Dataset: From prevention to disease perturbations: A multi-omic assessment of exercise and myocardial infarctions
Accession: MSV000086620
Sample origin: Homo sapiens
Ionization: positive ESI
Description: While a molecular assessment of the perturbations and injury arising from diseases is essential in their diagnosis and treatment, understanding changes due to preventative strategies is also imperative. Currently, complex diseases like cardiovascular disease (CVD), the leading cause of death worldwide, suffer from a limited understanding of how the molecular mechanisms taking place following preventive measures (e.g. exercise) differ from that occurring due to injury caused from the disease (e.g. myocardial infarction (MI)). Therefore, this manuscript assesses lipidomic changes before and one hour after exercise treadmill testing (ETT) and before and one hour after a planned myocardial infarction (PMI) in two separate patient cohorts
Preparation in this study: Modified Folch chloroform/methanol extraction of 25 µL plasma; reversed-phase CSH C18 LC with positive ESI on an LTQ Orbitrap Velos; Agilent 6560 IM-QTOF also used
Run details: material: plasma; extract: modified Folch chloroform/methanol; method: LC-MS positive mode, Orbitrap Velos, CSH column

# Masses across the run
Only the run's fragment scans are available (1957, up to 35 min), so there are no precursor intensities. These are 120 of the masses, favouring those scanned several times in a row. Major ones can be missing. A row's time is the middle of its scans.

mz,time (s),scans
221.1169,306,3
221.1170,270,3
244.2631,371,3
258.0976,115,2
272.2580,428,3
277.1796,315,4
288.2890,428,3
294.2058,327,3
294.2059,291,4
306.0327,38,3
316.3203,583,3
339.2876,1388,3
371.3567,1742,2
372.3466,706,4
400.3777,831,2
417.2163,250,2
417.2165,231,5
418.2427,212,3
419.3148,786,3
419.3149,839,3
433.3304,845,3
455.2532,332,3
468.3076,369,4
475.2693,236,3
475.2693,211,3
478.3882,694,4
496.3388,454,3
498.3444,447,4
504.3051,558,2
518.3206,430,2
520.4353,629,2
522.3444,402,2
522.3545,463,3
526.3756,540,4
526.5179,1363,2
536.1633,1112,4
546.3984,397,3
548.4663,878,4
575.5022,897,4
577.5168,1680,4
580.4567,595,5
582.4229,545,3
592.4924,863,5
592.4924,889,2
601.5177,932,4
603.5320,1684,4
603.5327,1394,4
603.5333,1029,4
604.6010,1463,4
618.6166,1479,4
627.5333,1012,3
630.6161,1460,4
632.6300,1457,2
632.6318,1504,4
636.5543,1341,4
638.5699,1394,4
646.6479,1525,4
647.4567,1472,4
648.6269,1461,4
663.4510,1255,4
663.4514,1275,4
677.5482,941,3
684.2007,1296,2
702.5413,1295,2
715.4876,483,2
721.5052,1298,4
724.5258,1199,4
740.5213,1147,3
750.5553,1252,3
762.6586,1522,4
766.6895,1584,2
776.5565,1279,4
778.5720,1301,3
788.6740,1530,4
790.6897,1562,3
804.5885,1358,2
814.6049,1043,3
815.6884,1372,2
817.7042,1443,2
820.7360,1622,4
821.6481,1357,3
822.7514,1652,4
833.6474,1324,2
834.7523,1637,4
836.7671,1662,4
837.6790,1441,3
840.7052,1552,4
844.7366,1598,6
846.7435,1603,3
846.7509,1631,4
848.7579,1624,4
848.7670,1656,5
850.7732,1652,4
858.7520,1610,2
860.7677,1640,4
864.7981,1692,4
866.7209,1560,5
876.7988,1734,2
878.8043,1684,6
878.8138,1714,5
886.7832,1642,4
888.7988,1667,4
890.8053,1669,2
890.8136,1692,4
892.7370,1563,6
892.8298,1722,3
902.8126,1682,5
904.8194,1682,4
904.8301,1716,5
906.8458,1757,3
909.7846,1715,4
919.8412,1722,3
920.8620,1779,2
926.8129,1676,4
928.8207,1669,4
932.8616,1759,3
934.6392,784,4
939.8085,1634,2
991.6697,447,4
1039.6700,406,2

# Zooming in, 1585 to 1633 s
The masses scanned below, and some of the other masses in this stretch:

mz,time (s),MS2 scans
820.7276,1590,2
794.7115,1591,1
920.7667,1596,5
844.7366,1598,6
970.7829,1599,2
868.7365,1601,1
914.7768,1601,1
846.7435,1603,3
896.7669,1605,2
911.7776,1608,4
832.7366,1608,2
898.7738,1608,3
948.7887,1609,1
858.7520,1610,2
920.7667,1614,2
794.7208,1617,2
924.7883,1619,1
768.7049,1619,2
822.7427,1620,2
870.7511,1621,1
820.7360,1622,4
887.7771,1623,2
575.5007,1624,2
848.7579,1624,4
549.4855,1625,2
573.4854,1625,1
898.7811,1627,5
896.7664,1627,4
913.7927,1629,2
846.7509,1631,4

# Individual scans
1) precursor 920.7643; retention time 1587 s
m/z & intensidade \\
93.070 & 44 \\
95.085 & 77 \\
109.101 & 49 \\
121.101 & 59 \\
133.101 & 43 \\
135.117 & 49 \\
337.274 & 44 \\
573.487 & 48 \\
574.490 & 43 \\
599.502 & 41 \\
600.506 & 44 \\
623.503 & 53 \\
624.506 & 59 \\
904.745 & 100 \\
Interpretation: [M+NH4]+ of TG 56:8, C59H98O6 (rule-based lipid annotation).
Assigned peaks: 623.503 = C41H67O4+; 599.502 = C39H67O4+; 573.487 = C37H65O4+; 337.274 = C21H37O3+; 135.117 = C10H15+; 133.101 = C10H13+; 121.101 = C9H13+; 109.101 = C8H13+; 95.085 = C7H11+; 93.070 = C7H9+

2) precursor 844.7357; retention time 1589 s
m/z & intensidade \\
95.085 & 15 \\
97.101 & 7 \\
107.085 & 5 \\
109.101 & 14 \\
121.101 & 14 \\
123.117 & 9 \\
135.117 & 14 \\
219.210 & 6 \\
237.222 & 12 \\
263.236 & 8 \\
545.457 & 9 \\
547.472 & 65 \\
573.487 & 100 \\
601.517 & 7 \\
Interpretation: Lipid: TG 50:4 (C53H94O6, [M+NH4]+).
Assigned peaks: 601.517 = C39H69O4+; 573.487 = C37H65O4+; 547.472 = C35H63O4+; 545.457 = C35H61O4+; 263.236 = C18H31O+; 237.222 = C16H29O+; 219.210 = C16H27+; 135.117 = C10H15+; 123.117 = C9H15+; 121.101 = C9H13+; 109.101 = C8H13+; 107.085 = C8H11+; 97.101 = C7H13+; 95.085 = C7H11+

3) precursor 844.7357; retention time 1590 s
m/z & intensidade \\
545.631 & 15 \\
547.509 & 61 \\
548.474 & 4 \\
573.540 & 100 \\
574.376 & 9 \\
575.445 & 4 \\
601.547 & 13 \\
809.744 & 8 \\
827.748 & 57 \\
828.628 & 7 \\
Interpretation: Composition C53H98NO6+; not identified further. A better scan would help confirm this.

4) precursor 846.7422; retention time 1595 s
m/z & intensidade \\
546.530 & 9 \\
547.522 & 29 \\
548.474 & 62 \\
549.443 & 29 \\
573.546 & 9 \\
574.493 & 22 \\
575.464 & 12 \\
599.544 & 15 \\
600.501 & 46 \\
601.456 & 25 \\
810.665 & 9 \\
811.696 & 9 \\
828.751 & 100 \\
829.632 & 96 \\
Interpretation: Best ion formula, uncertain: C53H98NO6+. What was isolated is the M+2 isotope of that ion.

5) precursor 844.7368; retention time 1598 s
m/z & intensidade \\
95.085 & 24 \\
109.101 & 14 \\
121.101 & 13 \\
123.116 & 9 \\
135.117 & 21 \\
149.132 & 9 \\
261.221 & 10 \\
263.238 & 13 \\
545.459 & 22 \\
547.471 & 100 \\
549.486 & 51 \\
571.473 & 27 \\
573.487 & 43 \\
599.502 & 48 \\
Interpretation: triacylglycerol; TG 50:4; C53H94O6; [M+NH4]+.
Assigned peaks: 599.502 = C39H67O4+; 573.487 = C37H65O4+; 571.473 = C37H63O4+; 549.486 = C35H65O4+; 547.471 = C35H63O4+; 263.238 = C18H31O+; 261.221 = C18H29O+; 149.132 = C11H17+; 135.117 = C10H15+; 123.116 = C9H15+; 121.101 = C9H13+; 109.101 = C8H13+; 95.085 = C7H11+

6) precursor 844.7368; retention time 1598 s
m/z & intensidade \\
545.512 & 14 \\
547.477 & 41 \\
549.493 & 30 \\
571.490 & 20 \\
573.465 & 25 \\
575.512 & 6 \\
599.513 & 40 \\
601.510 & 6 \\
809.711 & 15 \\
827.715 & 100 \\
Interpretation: Composition C53H98NO6+; not identified further. Estimated probability 1.00.
Assigned peaks: 827.715 = C53H95O6+ loss of NH3; 571.490 = C34H67O6+; 545.512 = C33H69O5+

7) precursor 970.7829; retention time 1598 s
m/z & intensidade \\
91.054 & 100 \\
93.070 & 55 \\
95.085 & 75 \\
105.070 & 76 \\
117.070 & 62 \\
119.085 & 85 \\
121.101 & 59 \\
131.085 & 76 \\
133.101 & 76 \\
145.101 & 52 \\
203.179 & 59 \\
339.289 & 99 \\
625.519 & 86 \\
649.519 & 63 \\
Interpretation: Lipid: TG 60:11 (C63H100O6, [M+NH4]+). Only the total of carbons and double bonds is known.
Assigned peaks: 649.519 = C43H69O4+; 625.519 = C41H69O4+; 339.289 = C21H39O3+; 203.179 = C15H23+; 145.101 = C11H13+; 133.101 = C10H13+; 131.085 = C10H11+; 121.101 = C9H13+; 119.085 = C9H11+; 117.070 = C9H9+; 105.070 = C8H9+; 95.085 = C7H11+; 93.070 = C7H9+; 91.054 = C7H7+

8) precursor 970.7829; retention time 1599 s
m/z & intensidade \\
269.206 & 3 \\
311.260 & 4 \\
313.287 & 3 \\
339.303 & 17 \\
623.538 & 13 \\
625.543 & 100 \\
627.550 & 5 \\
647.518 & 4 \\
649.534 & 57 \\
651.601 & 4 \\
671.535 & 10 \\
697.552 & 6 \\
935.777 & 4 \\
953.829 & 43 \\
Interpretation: Best ion formula, uncertain: C63H104NO6+. A better scan would help confirm this. Estimated probability 0.84.
Assigned peaks: 697.552 = C48H73O3+; 649.534 = C47H69O+; 627.550 = C45H71O+; 623.538 = C42H71O3+; 339.303 = C25H39+

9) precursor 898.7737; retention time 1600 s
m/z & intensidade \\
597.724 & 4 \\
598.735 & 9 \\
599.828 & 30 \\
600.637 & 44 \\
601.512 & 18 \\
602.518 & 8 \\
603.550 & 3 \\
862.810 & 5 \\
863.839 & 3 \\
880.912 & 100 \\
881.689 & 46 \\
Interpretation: Best ion formula, uncertain: C57H102NO6+. What was isolated is the M+2 isotope of that ion.

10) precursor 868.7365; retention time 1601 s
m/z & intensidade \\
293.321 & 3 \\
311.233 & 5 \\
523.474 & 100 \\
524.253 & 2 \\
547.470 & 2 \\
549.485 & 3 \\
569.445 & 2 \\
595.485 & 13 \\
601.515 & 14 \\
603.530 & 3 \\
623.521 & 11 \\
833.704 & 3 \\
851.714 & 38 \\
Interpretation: Composition C55H98NO6+; not identified further. Estimated probability 1.00.
Assigned peaks: 851.714 = C55H95O6+ loss of NH3; 623.521 = C38H71O6+; 601.515 = C39H69O4+

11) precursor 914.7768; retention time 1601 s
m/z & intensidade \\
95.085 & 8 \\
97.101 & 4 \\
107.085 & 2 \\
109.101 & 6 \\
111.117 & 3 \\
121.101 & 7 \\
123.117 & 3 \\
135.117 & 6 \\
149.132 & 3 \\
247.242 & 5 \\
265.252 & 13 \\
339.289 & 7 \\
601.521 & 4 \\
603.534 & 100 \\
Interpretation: Best ion formula, uncertain: C57H104NO7+.
Assigned peaks: 603.534 = C39H71O4+; 339.289 = C21H39O3+; 265.252 = C18H33O+; 247.242 = C18H31+; 135.117 = C10H15+; 121.101 = C9H13+; 109.101 = C8H13+; 95.085 = C7H11+

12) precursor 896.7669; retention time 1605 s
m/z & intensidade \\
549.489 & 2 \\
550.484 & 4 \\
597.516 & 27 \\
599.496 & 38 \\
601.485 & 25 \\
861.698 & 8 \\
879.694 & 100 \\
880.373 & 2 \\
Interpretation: Best ion formula, uncertain: C57H102NO6+. Some main peaks are unassigned, so the spectrum may be mixed.

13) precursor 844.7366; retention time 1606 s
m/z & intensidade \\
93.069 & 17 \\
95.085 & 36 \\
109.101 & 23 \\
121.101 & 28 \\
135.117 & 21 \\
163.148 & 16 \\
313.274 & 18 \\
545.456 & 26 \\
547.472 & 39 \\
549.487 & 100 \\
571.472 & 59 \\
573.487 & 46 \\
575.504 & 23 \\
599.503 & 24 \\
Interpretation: [M+NH4]+ of TG 50:4, C53H94O6 (rule-based lipid annotation).
Assigned peaks: 599.503 = C39H67O4+; 575.504 = C37H67O4+; 573.487 = C37H65O4+; 571.472 = C37H63O4+; 549.487 = C35H65O4+; 547.472 = C35H63O4+; 545.456 = C35H61O4+; 313.274 = C19H37O3+; 163.148 = C12H19+; 135.117 = C10H15+; 121.101 = C9H13+; 109.101 = C8H13+; 95.085 = C7H11+; 93.069 = C7H9+

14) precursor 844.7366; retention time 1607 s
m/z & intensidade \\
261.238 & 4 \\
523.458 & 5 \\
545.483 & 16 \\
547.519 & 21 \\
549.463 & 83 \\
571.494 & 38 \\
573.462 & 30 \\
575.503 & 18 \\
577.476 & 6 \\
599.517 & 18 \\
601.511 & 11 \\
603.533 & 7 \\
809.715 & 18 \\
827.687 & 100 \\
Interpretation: Composition C53H98NO6+; not identified further. Some main peaks are unassigned, so the spectrum may be mixed.

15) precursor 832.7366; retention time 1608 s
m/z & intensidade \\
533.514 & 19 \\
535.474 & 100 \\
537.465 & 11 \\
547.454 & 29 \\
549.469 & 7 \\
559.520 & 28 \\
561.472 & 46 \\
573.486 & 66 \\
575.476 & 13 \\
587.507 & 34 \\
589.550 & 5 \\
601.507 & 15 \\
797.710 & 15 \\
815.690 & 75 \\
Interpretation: Best ion formula, uncertain: C52H98NO6+. Estimated probability 0.90. Likely class: Glycerolipids. A better scan would help confirm this.
Assigned peaks: 601.507 = C38H67NO4+•; 573.486 = C37H65O4+; 561.472 = C35H63NO4+•; 535.474 = C34H63O4+

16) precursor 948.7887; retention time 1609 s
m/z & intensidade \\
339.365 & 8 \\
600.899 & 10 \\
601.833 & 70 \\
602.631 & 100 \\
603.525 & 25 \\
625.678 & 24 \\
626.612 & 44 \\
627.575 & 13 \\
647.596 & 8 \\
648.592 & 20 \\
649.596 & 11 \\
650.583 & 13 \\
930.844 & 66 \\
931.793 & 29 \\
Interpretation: Best ion formula, uncertain: C61H104NO6+. What was isolated is the M+2 isotope of that ion.

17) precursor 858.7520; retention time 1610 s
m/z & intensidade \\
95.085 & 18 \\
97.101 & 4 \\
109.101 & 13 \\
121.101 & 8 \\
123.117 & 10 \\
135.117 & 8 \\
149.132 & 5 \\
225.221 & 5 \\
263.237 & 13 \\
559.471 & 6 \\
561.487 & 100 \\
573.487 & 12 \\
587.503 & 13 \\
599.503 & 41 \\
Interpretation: triacylglycerol; TG 51:4; C54H96O6; [M+NH4]+.
Assigned peaks: 599.503 = C39H67O4+; 587.503 = C38H67O4+; 573.487 = C37H65O4+; 561.487 = C36H65O4+; 559.471 = C36H63O4+; 263.237 = C18H31O+; 225.221 = C15H29O+; 149.132 = C11H17+; 135.117 = C10H15+; 123.117 = C9H15+; 121.101 = C9H13+; 109.101 = C8H13+; 97.101 = C7H13+; 95.085 = C7H11+

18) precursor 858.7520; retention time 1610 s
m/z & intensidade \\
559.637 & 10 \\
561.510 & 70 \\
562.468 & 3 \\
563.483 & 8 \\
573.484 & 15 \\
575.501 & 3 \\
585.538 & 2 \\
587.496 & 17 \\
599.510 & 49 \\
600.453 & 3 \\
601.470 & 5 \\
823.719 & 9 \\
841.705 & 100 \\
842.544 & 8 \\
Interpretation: Best ion formula, uncertain: C54H100NO6+.

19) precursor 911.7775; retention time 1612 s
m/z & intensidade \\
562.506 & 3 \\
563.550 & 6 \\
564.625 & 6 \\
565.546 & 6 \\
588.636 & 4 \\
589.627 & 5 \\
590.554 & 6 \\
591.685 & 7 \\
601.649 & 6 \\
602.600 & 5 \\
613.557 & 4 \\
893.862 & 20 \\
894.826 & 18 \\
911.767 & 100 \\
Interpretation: Composition C57H103N2O6+; not identified further. This ion alone may not settle the call.

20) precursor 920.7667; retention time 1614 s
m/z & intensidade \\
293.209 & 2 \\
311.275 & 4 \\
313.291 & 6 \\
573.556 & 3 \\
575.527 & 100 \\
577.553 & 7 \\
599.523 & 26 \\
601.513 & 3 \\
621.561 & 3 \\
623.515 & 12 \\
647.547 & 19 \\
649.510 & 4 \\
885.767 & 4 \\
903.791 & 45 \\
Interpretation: Composition C59H102NO6+; not identified further. Estimated probability 0.99.
Assigned peaks: 647.547 = C40H73NO5+•; 599.523 = C36H71O6+; 577.553 = C38H73O3+

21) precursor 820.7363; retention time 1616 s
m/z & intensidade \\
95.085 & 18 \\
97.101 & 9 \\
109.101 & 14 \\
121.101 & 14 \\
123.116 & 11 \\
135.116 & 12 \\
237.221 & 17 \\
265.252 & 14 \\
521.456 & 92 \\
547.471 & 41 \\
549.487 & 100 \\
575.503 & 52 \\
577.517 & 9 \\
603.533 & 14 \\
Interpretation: Level 3: TG 48:2 | C51H94O6 | [M+NH4]+.
Assigned peaks: 603.533 = C39H71O4+; 577.517 = C37H69O4+; 575.503 = C37H67O4+; 549.487 = C35H65O4+; 547.471 = C35H63O4+; 521.456 = C33H61O4+; 265.252 = C18H33O+; 237.221 = C16H29O+; 135.116 = C10H15+; 123.116 = C9H15+; 121.101 = C9H13+; 109.101 = C8H13+; 97.101 = C7H13+; 95.085 = C7H11+

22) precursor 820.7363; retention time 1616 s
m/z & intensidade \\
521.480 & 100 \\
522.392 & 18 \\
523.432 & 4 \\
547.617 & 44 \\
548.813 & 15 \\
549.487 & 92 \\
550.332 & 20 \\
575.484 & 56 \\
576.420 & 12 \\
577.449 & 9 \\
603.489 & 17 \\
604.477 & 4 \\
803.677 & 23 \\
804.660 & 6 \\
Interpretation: Composition C51H98NO6+; not identified further. Estimated probability 1.00.
Assigned peaks: 549.487 = C35H65O4+; 547.617 = C39H79+; 522.392 = C31H54O6+•

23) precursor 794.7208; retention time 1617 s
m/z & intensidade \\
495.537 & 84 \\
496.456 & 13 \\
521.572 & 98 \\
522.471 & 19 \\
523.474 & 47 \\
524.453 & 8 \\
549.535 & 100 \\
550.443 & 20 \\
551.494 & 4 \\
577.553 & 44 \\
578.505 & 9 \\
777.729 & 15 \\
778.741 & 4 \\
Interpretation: Best ion formula, uncertain: C49H96NO6+.

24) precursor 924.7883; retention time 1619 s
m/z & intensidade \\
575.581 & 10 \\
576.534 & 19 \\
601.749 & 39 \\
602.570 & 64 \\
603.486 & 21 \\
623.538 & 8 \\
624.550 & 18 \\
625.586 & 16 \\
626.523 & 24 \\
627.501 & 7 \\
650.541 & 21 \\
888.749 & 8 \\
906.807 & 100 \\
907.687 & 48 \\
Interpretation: Best ion formula, uncertain: C59H104NO6+. What was isolated is the M+2 isotope of that ion.

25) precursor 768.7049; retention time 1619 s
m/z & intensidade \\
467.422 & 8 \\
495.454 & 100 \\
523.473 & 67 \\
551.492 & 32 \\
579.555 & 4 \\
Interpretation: Composition C47H94NO6+; not identified further.

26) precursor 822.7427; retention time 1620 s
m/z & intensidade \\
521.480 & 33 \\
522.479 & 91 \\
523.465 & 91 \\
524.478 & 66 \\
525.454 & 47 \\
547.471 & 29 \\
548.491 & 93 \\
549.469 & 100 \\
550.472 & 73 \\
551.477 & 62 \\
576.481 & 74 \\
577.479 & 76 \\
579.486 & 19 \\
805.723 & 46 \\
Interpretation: Best ion formula, uncertain: C51H98NO6+. What was isolated is the M+2 isotope of that ion.

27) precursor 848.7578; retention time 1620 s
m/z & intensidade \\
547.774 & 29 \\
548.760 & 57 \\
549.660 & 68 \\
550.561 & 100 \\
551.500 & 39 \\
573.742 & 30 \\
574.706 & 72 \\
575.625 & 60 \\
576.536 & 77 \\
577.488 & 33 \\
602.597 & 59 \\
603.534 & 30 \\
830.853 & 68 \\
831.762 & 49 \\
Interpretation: Best ion formula, uncertain: C53H100NO6+. What was isolated is the M+2 isotope of that ion.

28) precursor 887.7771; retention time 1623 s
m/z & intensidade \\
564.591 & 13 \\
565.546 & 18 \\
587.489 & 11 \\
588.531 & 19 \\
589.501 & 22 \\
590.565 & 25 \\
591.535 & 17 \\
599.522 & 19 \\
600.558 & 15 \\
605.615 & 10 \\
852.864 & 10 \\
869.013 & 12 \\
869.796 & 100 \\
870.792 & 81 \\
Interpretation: Best ion formula, uncertain: C55H103N2O6+. This ion alone may not settle the call.

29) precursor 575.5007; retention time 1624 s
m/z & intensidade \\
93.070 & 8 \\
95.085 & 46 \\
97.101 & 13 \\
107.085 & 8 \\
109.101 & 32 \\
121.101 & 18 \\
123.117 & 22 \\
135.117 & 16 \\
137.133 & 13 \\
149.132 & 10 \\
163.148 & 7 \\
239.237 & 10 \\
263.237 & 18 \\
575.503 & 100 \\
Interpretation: Likely formula C37H68O5 ([M+H-H2O]+, ion C37H67O4+). Estimated probability 0.95.
Assigned peaks: 575.503 = C37H67O4+ (precursor); 263.237 = C18H31O+; 239.237 = C16H31O+; 163.148 = C12H19+; 149.132 = C11H17+; 137.133 = C10H17+; 135.117 = C10H15+; 123.117 = C9H15+; 121.101 = C9H13+; 109.101 = C8H13+; 107.085 = C8H11+; 97.101 = C7H13+; 95.085 = C7H11+; 93.070 = C7H9+

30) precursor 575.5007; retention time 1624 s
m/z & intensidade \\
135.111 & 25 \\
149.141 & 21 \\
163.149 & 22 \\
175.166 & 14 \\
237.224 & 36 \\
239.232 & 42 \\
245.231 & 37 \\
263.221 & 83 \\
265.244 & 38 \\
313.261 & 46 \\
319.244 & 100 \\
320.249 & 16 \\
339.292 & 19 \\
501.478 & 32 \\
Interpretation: Best ion formula, uncertain: C37H67O4+. Some main peaks are unassigned, so the spectrum may be mixed.

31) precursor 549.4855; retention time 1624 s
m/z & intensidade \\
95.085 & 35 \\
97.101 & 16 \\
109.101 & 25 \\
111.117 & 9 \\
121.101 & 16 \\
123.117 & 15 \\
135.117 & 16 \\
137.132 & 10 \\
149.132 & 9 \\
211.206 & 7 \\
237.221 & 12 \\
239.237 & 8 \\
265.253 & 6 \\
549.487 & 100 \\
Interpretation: Composition C35H65O4+; not identified further. Estimated probability 0.99.
Assigned peaks: 549.487 = C35H65O4+ (precursor); 265.253 = C18H33O+; 239.237 = C16H31O+; 237.221 = C16H29O+; 211.206 = C14H27O+; 149.132 = C11H17+; 137.132 = C10H17+; 135.117 = C10H15+; 123.117 = C9H15+; 121.101 = C9H13+; 111.117 = C8H15+; 109.101 = C8H13+; 97.101 = C7H13+; 95.085 = C7H11+

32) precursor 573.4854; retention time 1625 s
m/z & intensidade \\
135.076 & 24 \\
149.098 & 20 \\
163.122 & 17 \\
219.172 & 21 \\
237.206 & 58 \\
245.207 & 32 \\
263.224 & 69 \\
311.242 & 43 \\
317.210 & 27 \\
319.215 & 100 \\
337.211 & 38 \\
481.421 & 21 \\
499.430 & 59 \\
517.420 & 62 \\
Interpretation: Fragments with one fitting formula: 163.122 C10H15N2+. Formula: undetermined. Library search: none.

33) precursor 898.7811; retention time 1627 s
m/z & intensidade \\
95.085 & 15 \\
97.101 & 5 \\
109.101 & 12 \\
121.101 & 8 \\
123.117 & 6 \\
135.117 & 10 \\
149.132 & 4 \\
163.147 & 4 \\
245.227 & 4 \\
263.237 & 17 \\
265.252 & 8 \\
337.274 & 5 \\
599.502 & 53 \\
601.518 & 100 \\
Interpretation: Lipid: TG 54:5 (C57H100O6, [M+NH4]+).
Assigned peaks: 601.518 = C39H69O4+; 599.502 = C39H67O4+; 337.274 = C21H37O3+; 265.252 = C18H33O+; 263.237 = C18H31O+; 149.132 = C11H17+; 135.117 = C10H15+; 123.117 = C9H15+; 121.101 = C9H13+; 109.101 = C8H13+; 97.101 = C7H13+; 95.085 = C7H11+

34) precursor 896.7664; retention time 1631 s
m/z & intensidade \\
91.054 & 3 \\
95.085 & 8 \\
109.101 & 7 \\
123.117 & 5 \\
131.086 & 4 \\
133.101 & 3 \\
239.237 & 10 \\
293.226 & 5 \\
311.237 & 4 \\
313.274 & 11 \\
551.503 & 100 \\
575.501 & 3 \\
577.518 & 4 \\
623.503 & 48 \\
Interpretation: Level 3: TG 54:6 | C57H98O6 | [M+NH4]+.
Assigned peaks: 623.503 = C41H67O4+; 577.518 = C37H69O4+; 551.503 = C35H67O4+; 313.274 = C19H37O3+; 311.237 = C22H31O+; 293.226 = C22H29+; 239.237 = C16H31O+; 131.086 = C10H11+; 123.117 = C9H15+; 109.101 = C8H13+; 95.085 = C7H11+

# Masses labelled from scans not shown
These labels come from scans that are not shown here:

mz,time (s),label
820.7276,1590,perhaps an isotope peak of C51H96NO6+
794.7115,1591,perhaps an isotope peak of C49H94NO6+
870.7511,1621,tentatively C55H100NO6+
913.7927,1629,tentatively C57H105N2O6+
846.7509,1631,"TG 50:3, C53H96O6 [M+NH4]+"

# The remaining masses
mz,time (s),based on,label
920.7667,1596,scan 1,"TG 56:8, C59H98O6 [M+NH4]+"
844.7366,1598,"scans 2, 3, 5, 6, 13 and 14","TG 50:4, C53H94O6 [M+NH4]+"
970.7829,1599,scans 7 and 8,"TG 60:11, C63H100O6 [M+NH4]+"
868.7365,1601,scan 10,C55H98NO6+
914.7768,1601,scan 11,tentatively C57H104NO7+
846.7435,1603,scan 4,perhaps an isotope peak of C53H98NO6+
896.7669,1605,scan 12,tentatively C57H102NO6+ (the spectrum may be mixed)
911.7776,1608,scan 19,probably C57H103N2O6+
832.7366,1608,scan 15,tentatively C52H98NO6+
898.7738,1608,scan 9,perhaps an isotope peak of C57H102NO6+
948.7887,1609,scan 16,perhaps an isotope peak of C61H104NO6+
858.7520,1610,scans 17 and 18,"TG 51:4, C54H96O6 [M+NH4]+"
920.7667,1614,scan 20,C59H102NO6+
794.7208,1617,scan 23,tentatively C49H96NO6+
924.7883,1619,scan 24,perhaps an isotope peak of C59H104NO6+
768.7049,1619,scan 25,probably C47H94NO6+
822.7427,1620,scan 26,perhaps an isotope peak of C51H98NO6+
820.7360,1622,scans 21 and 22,"TG 48:2, C51H94O6 [M+NH4]+"
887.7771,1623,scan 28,tentatively C55H103N2O6+
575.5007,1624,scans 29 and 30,probably C37H68O5 [M+H-H2O]+
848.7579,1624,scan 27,perhaps an isotope peak of C53H100NO6+
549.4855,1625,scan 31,C35H65O4+
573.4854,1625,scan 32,not assigned
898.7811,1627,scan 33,"TG 54:5, C57H100O6 [M+NH4]+"
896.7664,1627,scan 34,"TG 54:6, C57H98O6 [M+NH4]+"